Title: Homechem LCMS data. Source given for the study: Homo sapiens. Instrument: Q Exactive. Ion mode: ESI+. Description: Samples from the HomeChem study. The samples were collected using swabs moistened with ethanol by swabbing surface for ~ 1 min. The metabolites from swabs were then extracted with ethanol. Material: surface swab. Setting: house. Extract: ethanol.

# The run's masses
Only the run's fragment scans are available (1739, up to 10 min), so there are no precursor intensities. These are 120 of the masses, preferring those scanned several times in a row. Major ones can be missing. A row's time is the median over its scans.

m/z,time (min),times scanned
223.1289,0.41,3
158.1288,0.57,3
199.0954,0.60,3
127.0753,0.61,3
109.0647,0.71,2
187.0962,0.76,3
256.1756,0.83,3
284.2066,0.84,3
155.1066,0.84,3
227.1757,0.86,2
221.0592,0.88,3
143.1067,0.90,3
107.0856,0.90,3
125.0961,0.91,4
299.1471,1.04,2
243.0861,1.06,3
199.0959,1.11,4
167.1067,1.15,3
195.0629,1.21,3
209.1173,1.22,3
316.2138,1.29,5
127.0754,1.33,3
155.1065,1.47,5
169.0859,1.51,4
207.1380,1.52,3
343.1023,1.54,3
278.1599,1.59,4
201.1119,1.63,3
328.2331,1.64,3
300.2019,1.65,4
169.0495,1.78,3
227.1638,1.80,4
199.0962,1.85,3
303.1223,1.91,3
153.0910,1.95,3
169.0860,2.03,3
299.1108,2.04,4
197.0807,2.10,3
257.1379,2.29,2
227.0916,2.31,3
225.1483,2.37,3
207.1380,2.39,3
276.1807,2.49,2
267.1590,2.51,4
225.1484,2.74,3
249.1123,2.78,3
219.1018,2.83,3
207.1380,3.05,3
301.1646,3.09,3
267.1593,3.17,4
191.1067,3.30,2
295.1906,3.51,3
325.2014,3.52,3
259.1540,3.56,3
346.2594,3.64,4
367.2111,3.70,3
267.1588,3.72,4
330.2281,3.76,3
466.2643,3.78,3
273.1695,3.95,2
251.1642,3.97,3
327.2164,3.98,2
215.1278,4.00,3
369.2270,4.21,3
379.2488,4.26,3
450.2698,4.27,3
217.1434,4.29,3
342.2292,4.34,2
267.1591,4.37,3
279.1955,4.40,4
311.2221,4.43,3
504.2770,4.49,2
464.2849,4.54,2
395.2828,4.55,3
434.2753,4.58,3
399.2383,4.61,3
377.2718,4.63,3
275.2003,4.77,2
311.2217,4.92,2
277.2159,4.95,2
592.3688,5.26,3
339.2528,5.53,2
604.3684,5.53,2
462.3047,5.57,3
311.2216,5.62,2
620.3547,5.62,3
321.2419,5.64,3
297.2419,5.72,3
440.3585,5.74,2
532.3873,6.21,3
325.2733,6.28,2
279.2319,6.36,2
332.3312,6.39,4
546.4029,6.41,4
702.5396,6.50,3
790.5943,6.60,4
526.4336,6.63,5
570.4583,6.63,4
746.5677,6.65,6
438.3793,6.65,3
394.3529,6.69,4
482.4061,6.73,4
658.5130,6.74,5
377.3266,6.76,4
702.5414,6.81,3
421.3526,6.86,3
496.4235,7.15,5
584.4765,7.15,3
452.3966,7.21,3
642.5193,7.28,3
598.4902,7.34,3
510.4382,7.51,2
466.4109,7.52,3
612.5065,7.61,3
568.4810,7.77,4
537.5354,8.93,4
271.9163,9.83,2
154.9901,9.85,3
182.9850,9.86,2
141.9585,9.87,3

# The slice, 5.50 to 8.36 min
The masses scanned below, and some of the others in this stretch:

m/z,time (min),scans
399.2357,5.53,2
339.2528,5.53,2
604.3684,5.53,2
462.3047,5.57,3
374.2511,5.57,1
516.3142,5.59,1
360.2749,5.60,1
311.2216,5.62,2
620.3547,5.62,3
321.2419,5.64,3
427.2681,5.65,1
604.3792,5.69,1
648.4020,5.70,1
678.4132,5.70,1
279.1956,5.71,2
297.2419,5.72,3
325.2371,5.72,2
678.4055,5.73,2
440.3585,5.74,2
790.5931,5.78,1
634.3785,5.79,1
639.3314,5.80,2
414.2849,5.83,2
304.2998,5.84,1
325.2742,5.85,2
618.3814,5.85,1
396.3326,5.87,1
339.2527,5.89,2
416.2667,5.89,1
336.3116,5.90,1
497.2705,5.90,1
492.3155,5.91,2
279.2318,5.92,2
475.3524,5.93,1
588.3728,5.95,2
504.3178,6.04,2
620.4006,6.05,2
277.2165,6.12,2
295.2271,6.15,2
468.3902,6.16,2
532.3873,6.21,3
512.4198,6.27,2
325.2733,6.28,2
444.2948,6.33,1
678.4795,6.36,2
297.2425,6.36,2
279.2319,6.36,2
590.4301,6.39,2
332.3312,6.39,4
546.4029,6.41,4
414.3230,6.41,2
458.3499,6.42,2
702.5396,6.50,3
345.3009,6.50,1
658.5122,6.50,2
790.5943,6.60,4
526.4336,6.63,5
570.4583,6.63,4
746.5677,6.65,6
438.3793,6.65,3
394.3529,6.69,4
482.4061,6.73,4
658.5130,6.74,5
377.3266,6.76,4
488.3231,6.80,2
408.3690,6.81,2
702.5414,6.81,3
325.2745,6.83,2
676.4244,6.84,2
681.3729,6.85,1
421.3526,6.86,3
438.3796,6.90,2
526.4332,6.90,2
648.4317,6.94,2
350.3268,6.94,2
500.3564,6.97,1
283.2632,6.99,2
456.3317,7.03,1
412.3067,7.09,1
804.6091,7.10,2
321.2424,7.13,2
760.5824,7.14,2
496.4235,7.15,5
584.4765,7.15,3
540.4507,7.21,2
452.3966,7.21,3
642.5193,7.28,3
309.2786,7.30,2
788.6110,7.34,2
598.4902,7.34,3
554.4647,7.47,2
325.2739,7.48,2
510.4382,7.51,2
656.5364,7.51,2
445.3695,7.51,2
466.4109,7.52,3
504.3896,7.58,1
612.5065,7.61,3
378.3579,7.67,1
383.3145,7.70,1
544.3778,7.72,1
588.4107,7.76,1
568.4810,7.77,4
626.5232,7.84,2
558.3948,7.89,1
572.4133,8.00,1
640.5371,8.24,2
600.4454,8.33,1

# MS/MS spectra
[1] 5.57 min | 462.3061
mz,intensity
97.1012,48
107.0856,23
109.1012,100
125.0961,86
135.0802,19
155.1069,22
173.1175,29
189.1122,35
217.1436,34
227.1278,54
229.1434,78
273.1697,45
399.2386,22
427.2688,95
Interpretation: Losses from the precursor: H2O + NH3 to 427.2688. Ion C23H44NO8+, likely [M+NH4]+ of C23H40O8; structure open. (p = 0.80)

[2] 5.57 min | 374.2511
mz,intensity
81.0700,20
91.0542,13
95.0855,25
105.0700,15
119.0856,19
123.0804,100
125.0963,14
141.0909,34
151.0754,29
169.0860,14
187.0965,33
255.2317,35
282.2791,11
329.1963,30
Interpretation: Small ions: 141.0909 C8H13O2+, 123.0804 C8H11O+, 119.0856 C9H11+, 95.0855 C7H11+, 81.0700 C6H9+.

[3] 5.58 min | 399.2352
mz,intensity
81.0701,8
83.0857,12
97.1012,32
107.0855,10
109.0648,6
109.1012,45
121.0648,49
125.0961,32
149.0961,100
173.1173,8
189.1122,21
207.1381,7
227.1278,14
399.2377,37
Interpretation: Small ions: 149.0961 C10H13O+, 121.0648 C8H9O+, 109.1012 C8H13+, 97.1012 C7H13+, 83.0857 C6H11+. Formula candidates: C19H36NaO7+ 0.22.

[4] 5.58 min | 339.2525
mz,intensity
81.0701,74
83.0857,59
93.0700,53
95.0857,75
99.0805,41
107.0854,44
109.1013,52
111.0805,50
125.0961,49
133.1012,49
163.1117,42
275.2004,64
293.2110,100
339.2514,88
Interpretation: Losses from the precursor: C2H6O to 293.2110. A weak lead: FA 18:3;O2 ethyl ester, C20H34O4, [M+H]+. (p = 0.51)

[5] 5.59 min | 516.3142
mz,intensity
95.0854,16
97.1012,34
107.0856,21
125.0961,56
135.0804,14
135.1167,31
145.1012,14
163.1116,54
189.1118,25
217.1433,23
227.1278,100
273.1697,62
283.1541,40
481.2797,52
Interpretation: Small ions: 145.1012 C11H13+, 135.1167 C10H15+, 107.0856 C8H11+, 97.1012 C7H13+, 95.0854 C7H11+.

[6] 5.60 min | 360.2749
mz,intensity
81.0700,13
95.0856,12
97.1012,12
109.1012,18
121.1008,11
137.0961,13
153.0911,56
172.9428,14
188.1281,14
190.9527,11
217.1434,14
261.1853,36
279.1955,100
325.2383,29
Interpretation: Losses from the precursor: H2O + NH3 to 325.2383. Ion C19H38NO5+, likely [M+NH4]+ of C19H34O5; structure open. (p = 0.81).
Structure candidates for C19H34O5 [M+NH4]+, most likely first: CCOC(=O)CCCCCCCC(=O)CCCCCCCC(=O)O (in silico): 12% | other: 88%

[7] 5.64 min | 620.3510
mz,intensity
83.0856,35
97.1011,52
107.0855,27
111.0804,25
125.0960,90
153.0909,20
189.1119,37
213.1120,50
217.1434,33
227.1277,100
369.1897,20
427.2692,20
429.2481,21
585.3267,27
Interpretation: Small ions: 111.0804 C7H11O+, 107.0855 C8H11+, 97.1011 C7H13+, 83.0856 C6H11+.

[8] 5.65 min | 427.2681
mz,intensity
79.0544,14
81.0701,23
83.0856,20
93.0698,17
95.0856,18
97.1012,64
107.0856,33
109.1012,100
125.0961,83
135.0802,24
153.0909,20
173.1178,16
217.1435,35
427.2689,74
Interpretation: Appears at about the same time as scan 1, and the two masses fit one molecule, C23H40O8, as [M+NH4]+ there and [M+H-H2O]+ here. Going by this scan only: Small ions: 109.1012 C8H13+, 107.0856 C8H11+, 97.1012 C7H13+, 83.0856 C6H11+, 81.0701 C6H9+. Formula candidates: C23H39O7+ 0.53. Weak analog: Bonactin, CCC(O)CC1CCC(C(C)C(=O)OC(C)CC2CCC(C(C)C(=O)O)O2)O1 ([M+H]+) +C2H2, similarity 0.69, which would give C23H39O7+.

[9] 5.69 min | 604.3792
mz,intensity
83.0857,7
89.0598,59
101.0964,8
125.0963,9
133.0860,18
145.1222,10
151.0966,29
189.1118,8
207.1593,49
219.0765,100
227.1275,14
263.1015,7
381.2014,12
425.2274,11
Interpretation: Ion formula probably C29H54N3O10+. (p = 0.51).
Structure candidates for C29H50N2O10 [M+NH4]+, most likely first: CCCCOCCOCCOCCOC(=O)Nc1ccc(C)c(NC(=O)OCCOCCOCCOCCCC)c1 (in silico): 18% | other: 82%

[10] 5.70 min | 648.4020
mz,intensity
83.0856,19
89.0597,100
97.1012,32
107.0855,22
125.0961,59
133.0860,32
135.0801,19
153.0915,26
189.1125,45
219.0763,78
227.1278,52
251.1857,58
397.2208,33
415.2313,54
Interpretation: Small ions: 153.0915 C9H13O2+, 133.0860 C6H13O3+, 107.0855 C8H11+, 97.1012 C7H13+, 89.0597 C4H9O2+.

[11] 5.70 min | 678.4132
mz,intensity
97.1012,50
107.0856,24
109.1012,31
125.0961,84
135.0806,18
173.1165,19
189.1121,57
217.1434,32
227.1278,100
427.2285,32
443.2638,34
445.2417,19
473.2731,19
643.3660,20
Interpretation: Small ions: 109.1012 C8H13+, 107.0856 C8H11+, 97.1012 C7H13+.

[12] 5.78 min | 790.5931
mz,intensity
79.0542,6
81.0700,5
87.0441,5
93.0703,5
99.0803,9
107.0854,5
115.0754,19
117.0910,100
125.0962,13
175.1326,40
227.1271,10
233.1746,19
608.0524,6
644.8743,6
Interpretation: [M+NH4]+ of C39H80O14; best candidate, uncertain: CC(O)COC(C)COC(C)COC(C)COC(C)COC(C)COC(C)COC(C)COC(C)COC(C)COC(C)COC(C)COC(C)CO. A better scan would help confirm this. (p = 0.58).
Structure candidates for C39H80O14 [M+NH4]+, most likely first: CC(O)COC(C)COC(C)COC(C)COC(C)COC(C)COC(C)COC(C)COC(C)COC(C)COC(C)COC(C)COC(C)CO: 58% | other: 42%

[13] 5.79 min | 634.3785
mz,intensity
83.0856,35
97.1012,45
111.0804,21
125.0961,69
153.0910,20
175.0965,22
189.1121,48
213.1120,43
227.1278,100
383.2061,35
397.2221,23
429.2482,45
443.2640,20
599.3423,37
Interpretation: Losses from the precursor: H2O + NH3 to 599.3423. Ion C31H56NO12+, likely [M+NH4]+ of C31H52O12; structure open. (p = 0.88)

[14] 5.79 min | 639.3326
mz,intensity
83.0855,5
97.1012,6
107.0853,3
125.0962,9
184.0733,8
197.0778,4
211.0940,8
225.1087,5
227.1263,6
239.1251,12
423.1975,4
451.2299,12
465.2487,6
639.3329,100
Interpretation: Appears at about the same time as scan 13, and together they fit one molecule, C31H52O12, as [M+NH4]+ there and [M+Na]+ here. Without that clue: Small ions: 107.0853 C8H11+, 97.1012 C7H13+, 83.0855 C6H11+.

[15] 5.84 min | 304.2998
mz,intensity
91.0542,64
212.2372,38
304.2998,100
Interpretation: Benzododecinium, CCCCCCCCCCCC[N+](C)(C)Cc1ccccc1 or a close isomer (C21H38N, [M]+). (p = 0.97) Likely class: Benzene and substituted derivatives.

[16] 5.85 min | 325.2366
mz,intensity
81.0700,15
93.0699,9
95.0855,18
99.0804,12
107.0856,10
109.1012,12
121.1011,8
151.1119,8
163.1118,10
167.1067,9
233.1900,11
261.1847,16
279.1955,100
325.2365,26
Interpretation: Losses from the precursor: C2H6O to 279.1955. A weak lead: FA 17:3;O2 ethyl ester, C19H32O4, [M+H]+. (p = 0.57)

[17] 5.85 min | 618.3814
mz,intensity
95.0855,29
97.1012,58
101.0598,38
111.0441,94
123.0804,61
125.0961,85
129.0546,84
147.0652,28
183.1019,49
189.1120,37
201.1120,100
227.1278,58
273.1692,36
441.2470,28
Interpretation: Ion formula probably C31H56NO11+.

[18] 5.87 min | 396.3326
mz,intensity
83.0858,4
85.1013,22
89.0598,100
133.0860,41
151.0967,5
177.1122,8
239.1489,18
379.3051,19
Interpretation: Losses from the precursor: NH3 to 379.3051. [M+NH4]+ of C20H42O6; a weak lead is 2-[2-[2-[2-(2-decoxyethoxy)ethoxy]ethoxy]ethoxy]ethanol, CCCCCCCCCCOCCOCCOCCOCCOCCO or something close to it. (p = 0.51) Likely class: Organooxygen compounds.

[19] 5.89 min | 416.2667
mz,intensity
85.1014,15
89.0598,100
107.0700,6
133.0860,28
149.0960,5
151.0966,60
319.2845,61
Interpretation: [M+NH4]+ of C18H38O7S; a weak lead is 2-[2-(2-dodecoxyethoxy)ethoxy]ethyl hydrogen sulfate, CCCCCCCCCCCCOCCOCCOCCOS(=O)(=O)O or something close to it. (p = 0.70) Likely class: Organic sulfuric acids and derivatives.

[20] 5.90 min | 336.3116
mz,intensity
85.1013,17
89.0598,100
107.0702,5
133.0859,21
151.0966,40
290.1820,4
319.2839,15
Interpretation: Losses from the precursor: NH3 to 319.2839. [M+NH4]+ of C18H38O4; probably Triethylene Glycol Monododecyl Ether, CCCCCCCCCCCCOCCOCCOCCO or a near isomer. (p = 0.72) Likely class: Organooxygen compounds.

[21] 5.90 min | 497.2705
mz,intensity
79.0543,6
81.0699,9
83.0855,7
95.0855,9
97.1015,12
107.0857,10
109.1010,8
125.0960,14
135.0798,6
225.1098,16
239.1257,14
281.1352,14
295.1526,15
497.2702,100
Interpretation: Ion C24H42NaO9+, likely [M+Na]+ of C24H42O9; structure open. (p = 0.81)

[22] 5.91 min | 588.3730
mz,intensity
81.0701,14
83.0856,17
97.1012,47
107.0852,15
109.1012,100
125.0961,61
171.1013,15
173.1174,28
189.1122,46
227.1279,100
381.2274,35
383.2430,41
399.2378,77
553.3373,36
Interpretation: Losses from the precursor: H2O + NH3 to 553.3373. Ion formula probably C30H54NO10+.

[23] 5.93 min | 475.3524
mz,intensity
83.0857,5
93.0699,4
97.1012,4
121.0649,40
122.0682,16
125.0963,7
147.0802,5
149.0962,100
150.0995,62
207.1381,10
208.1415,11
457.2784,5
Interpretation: Small ions: 149.0962 C10H13O+, 121.0649 C8H9O+, 83.0857 C6H11+. Formula candidates: C28H47N2O4+ 0.57.

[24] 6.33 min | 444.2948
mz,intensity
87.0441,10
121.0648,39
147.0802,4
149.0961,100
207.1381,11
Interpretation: Small ions: 149.0961 C10H13O+, 121.0648 C8H9O+, 87.0441 C4H7O2+. Formula candidates: C23H42NO7+ 0.78.

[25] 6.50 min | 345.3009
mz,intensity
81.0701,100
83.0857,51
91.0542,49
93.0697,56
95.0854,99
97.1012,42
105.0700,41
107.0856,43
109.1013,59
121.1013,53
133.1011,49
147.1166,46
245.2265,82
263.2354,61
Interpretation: Ion formula probably C20H41O4+. (p = 0.63)

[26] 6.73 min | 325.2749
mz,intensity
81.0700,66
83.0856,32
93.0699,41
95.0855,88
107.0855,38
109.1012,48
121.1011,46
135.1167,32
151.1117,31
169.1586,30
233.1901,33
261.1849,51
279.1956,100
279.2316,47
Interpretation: Ion formula C20H37O3+; adduct and structure open. (p = 1.00)

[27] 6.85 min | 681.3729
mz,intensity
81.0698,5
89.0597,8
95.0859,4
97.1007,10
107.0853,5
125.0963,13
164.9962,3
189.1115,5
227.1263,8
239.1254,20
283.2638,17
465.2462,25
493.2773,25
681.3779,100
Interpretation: Small ions: 107.0853 C8H11+, 97.1007 C7H13+, 95.0859 C7H11+, 89.0597 C4H9O2+, 81.0698 C6H9+.

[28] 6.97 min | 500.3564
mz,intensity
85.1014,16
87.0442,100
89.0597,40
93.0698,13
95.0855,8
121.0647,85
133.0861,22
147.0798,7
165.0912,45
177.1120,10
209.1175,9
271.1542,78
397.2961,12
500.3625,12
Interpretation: Ion C27H50NO7+, likely [M+NH4]+ of C27H46O7; structure open. (p = 0.70).
Structure candidates for C27H46O7 [M+NH4]+, most likely first: CCCCCCCCCc1ccc(OCCOCCOCCOCCOCCOC(C)=O)cc1: 23% | other: 77%

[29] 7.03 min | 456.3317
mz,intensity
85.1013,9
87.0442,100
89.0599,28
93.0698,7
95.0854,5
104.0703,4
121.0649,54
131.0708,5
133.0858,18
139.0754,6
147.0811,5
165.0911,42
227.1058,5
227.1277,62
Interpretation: Small ions: 133.0858 C6H13O3+, 121.0649 C8H9O+, 89.0599 C4H9O2+, 87.0442 C4H7O2+, 85.1013 C6H13+. Formula candidates: C25H46NO6+ 0.84.

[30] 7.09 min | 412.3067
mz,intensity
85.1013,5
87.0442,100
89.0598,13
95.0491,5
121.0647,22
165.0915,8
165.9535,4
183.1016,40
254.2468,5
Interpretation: Ion C23H42NO5+, likely [M+NH4]+ of C23H38O5; structure open. (p = 0.74) Likely class: Phenol ethers.

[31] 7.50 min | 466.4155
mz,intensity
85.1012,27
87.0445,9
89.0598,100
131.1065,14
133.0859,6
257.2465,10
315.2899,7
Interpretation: Small ions: 133.0859 C6H13O3+, 131.1065 C7H15O2+, 89.0598 C4H9O2+, 87.0445 C4H7O2+, 85.1012 C6H13+.

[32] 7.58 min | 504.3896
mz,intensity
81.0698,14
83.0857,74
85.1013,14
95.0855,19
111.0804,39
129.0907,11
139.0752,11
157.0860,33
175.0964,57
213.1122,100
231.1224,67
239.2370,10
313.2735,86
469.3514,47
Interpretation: Ion formula C27H54NO7+; adduct and structure open. (p = 1.00) Likely class: Glycerolipids.

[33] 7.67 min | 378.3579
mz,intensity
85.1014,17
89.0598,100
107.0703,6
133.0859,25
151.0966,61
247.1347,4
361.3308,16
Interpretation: Losses from the precursor: NH3 to 361.3308. [M+NH4]+ of C21H44O4; a weak lead is 2-[2-(2-pentadecoxyethoxy)ethoxy]ethanol, CCCCCCCCCCCCCCCOCCOCCOCCO or something close to it. (p = 0.66) Likely class: Organooxygen compounds.

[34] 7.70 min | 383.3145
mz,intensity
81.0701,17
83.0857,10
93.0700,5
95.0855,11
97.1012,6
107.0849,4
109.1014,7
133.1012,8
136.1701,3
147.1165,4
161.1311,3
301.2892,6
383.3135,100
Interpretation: Appears at about the same time as scan 33, and the two masses fit one molecule, C21H44O4, as [M+NH4]+ there and [M+Na]+ here. From this scan alone: Ion formula probably C23H43O4+. A better scan would help confirm this. (p = 0.89).
Structure candidates for C23H42O4 [M+H]+, most likely first: [(E,2S)-2-hydroxy-4-oxohenicos-12-enyl] acetate, CCCCCCCCC=CCCCCCCCC(=O)CC(O)COC(C)=O: 8% | other: 92%

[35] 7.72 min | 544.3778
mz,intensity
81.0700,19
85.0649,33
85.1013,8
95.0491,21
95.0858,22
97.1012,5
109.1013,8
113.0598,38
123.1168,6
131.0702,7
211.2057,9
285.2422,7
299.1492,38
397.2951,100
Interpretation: Small ions: 113.0598 C6H9O2+, 95.0858 C7H11+, 95.0491 C6H7O+, 85.0649 C5H9O+, 81.0700 C6H9+. Formula candidates: C29H55NO6P+ 0.14.

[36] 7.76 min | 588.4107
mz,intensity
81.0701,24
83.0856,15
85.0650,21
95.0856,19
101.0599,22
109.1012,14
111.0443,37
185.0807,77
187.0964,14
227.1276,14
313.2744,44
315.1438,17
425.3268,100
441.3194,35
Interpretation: Ion formula probably C31H58NO9+.

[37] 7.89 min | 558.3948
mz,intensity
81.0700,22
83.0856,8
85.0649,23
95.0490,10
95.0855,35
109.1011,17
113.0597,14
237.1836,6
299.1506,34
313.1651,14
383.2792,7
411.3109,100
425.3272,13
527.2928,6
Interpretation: Small ions: 113.0597 C6H9O2+, 109.1011 C8H13+, 95.0855 C7H11+, 85.0649 C5H9O+, 81.0700 C6H9+.

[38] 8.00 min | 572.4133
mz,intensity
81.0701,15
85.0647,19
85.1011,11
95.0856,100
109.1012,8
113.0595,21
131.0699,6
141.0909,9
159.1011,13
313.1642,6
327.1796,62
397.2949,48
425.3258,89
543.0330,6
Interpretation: Ion formula probably C31H58NO8+.

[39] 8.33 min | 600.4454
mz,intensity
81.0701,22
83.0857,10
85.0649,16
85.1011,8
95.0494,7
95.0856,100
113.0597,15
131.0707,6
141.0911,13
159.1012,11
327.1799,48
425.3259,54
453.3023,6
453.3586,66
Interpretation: Ion formula probably C33H62NO8+.

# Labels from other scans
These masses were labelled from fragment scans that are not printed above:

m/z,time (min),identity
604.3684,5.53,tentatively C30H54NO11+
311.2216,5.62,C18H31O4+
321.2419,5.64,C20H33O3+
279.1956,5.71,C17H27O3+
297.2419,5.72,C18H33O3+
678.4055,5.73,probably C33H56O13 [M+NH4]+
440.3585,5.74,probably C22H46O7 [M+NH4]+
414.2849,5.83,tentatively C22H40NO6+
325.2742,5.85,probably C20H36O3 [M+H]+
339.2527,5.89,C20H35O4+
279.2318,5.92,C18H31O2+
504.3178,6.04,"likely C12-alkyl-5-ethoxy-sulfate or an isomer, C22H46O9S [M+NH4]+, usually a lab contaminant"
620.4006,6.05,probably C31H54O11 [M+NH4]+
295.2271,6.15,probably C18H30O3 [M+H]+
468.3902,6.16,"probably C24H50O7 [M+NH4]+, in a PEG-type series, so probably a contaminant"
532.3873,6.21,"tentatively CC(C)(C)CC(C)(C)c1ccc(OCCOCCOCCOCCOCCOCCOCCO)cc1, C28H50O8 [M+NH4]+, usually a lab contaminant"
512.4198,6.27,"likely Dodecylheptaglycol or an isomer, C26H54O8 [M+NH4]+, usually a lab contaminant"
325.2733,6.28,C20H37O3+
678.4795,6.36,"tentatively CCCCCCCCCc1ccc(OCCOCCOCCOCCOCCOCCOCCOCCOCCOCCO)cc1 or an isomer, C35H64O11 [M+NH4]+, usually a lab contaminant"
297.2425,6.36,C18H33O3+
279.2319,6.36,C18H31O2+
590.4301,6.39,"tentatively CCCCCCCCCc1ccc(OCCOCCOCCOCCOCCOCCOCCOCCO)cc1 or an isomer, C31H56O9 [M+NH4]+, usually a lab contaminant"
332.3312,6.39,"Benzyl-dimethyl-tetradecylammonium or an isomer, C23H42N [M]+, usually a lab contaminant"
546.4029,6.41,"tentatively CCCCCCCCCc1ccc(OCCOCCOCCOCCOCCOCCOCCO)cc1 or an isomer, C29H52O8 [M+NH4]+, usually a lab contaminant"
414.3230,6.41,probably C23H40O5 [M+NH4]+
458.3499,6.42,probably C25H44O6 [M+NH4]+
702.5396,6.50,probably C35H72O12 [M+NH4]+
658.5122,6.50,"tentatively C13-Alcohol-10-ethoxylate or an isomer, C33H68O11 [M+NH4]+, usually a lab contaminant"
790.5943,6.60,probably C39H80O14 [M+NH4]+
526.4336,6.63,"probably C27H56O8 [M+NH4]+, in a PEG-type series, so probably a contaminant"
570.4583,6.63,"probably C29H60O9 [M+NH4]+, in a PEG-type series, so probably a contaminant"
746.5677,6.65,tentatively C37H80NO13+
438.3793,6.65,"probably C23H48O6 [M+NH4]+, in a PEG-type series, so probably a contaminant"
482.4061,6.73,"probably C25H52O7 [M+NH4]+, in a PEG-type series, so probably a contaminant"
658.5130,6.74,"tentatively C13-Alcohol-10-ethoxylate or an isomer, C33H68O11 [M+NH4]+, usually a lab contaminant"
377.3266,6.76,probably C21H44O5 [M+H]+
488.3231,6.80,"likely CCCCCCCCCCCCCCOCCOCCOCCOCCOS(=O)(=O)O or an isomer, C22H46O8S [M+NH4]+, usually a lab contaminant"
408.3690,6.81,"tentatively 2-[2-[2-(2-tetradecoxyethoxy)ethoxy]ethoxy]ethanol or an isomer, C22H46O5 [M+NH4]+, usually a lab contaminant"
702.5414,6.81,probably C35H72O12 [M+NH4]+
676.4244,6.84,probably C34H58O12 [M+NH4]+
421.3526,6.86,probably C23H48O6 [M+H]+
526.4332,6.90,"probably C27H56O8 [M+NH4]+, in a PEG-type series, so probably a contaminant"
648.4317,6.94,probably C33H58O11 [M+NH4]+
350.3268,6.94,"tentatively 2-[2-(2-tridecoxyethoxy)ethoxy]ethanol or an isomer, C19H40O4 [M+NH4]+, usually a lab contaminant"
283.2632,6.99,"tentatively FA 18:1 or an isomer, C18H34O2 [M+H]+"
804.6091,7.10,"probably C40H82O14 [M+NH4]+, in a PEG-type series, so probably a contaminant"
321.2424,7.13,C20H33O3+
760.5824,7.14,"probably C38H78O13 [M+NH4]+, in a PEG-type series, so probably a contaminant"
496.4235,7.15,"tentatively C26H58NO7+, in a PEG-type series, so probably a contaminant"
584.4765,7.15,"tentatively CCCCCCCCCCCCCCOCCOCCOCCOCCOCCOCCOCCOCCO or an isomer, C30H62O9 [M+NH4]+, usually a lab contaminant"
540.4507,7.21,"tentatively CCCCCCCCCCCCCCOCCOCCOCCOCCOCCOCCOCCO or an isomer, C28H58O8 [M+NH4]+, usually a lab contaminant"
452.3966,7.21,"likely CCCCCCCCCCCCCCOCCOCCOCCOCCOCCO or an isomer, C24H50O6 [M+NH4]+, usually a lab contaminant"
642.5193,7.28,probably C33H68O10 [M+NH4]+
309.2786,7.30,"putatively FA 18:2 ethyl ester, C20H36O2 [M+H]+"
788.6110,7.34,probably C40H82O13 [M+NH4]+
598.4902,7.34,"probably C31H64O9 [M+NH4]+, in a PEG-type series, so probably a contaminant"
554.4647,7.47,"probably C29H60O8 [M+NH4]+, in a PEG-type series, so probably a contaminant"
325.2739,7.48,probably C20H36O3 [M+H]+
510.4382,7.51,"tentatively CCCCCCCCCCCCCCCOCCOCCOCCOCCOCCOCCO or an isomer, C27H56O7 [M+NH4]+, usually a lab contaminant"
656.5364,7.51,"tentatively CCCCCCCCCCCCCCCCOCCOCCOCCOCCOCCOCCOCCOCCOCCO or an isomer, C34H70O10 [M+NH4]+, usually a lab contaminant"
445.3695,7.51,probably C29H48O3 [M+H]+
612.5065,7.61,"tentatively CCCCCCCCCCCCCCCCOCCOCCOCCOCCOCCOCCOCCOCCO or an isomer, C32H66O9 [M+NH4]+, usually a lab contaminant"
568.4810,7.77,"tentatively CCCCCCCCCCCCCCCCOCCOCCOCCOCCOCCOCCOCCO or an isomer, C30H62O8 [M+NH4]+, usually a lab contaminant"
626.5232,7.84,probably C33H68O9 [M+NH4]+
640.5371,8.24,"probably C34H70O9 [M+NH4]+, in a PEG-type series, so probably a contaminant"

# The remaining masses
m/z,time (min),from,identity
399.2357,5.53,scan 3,unlabelled
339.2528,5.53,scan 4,"tentatively FA 18:3;O2 ethyl ester, C20H34O4 [M+H]+"
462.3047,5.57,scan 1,probably C23H40O8 [M+NH4]+
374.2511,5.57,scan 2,unlabelled
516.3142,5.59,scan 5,unlabelled
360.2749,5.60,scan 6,probably C19H34O5 [M+NH4]+
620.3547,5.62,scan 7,unlabelled
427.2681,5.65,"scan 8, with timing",probably [M+H-H2O]+ of the molecule that gives 462.3047 (C23H40O8)
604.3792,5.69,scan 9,tentatively C29H54N3O10+
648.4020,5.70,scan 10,unlabelled
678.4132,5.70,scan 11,unlabelled
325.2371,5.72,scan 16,"tentatively FA 17:3;O2 ethyl ester, C19H32O4 [M+H]+"
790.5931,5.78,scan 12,"tentatively CC(O)COC(C)COC(C)COC(C)COC(C)COC(C)COC(C)COC(C)COC(C)COC(C)COC(C)COC(C)COC(C)CO, C39H80O14 [M+NH4]+, usually a lab contaminant"
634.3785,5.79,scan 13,probably C31H52O12 [M+NH4]+
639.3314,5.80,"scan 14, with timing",probably [M+Na]+ of the molecule that gives 634.3785 (C31H52O12)
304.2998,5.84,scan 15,"Benzododecinium or an isomer, C21H38N [M]+, usually a lab contaminant"
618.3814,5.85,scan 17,tentatively C31H56NO11+
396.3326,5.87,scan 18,"tentatively 2-[2-[2-[2-(2-decoxyethoxy)ethoxy]ethoxy]ethoxy]ethanol or an isomer, C20H42O6 [M+NH4]+, usually a lab contaminant"
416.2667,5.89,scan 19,"tentatively 2-[2-(2-dodecoxyethoxy)ethoxy]ethyl hydrogen sulfate or an isomer, C18H38O7S [M+NH4]+, usually a lab contaminant"
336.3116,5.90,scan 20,"likely Triethylene Glycol Monododecyl Ether or an isomer, C18H38O4 [M+NH4]+, usually a lab contaminant"
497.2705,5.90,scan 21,probably C24H42O9 [M+Na]+
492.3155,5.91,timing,probably [M+NH4]+ of the molecule that gives 497.2705 (C24H42O9)
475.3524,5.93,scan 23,unlabelled
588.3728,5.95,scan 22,tentatively C30H54NO10+
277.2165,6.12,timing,probably [M+H-H2O]+ of the molecule that gives 295.2271 (C18H30O3)
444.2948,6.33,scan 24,unlabelled
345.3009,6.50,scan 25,tentatively C20H41O4+
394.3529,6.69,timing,probably [M+NH4]+ of the molecule that gives 377.3266 (C21H44O5)
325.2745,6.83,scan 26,C20H37O3+
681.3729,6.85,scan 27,unlabelled
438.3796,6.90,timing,probably [M+NH4]+ of the molecule that gives 421.3526 (C23H48O6)
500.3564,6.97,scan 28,probably C27H46O7 [M+NH4]+
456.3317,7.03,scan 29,unlabelled
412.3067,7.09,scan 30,probably C23H38O5 [M+NH4]+
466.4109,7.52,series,"likely an ethoxylated polymer, in a series 44.026 Da apart in neutral mass"
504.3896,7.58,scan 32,C27H54NO7+
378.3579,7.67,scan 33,"tentatively 2-[2-(2-pentadecoxyethoxy)ethoxy]ethanol or an isomer, C21H44O4 [M+NH4]+, usually a lab contaminant"
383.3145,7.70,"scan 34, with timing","tentatively C23H43O4+, though it may just be [M+Na]+ of the molecule that gives 378.3579 (tentatively 2-[2-(2-pentadecoxyethoxy)ethoxy]ethanol or an isomer), usually a lab contaminant"
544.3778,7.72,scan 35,unlabelled
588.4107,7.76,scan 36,tentatively C31H58NO9+
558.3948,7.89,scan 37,unlabelled
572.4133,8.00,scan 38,tentatively C31H58NO8+
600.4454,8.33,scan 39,tentatively C33H62NO8+

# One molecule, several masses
- At 5.57 min, 2 masses probably come from one molecule, C23H40O8: 462.3047 [M+NH4]+ and 427.2681 [M+H-H2O]+.
- At 5.79 min, 2 masses probably come from one molecule, C31H52O12: 634.3785 [M+NH4]+ and 639.3314 [M+Na]+.
- At 5.90 min, 2 masses probably come from one molecule, C24H42O9: 497.2705 [M+Na]+ and 492.3155 [M+NH4]+.
- At 6.15 min, 2 masses probably come from one molecule, C18H30O3: 295.2271 [M+H]+ and 277.2165 [M+H-H2O]+.
- At 6.76 min, 2 masses probably come from one molecule, C21H44O5: 377.3266 [M+H]+ and 394.3529 [M+NH4]+.
- At 6.86 min, 2 masses probably come from one molecule, C23H48O6: 421.3526 [M+H]+ and 438.3796 [M+NH4]+.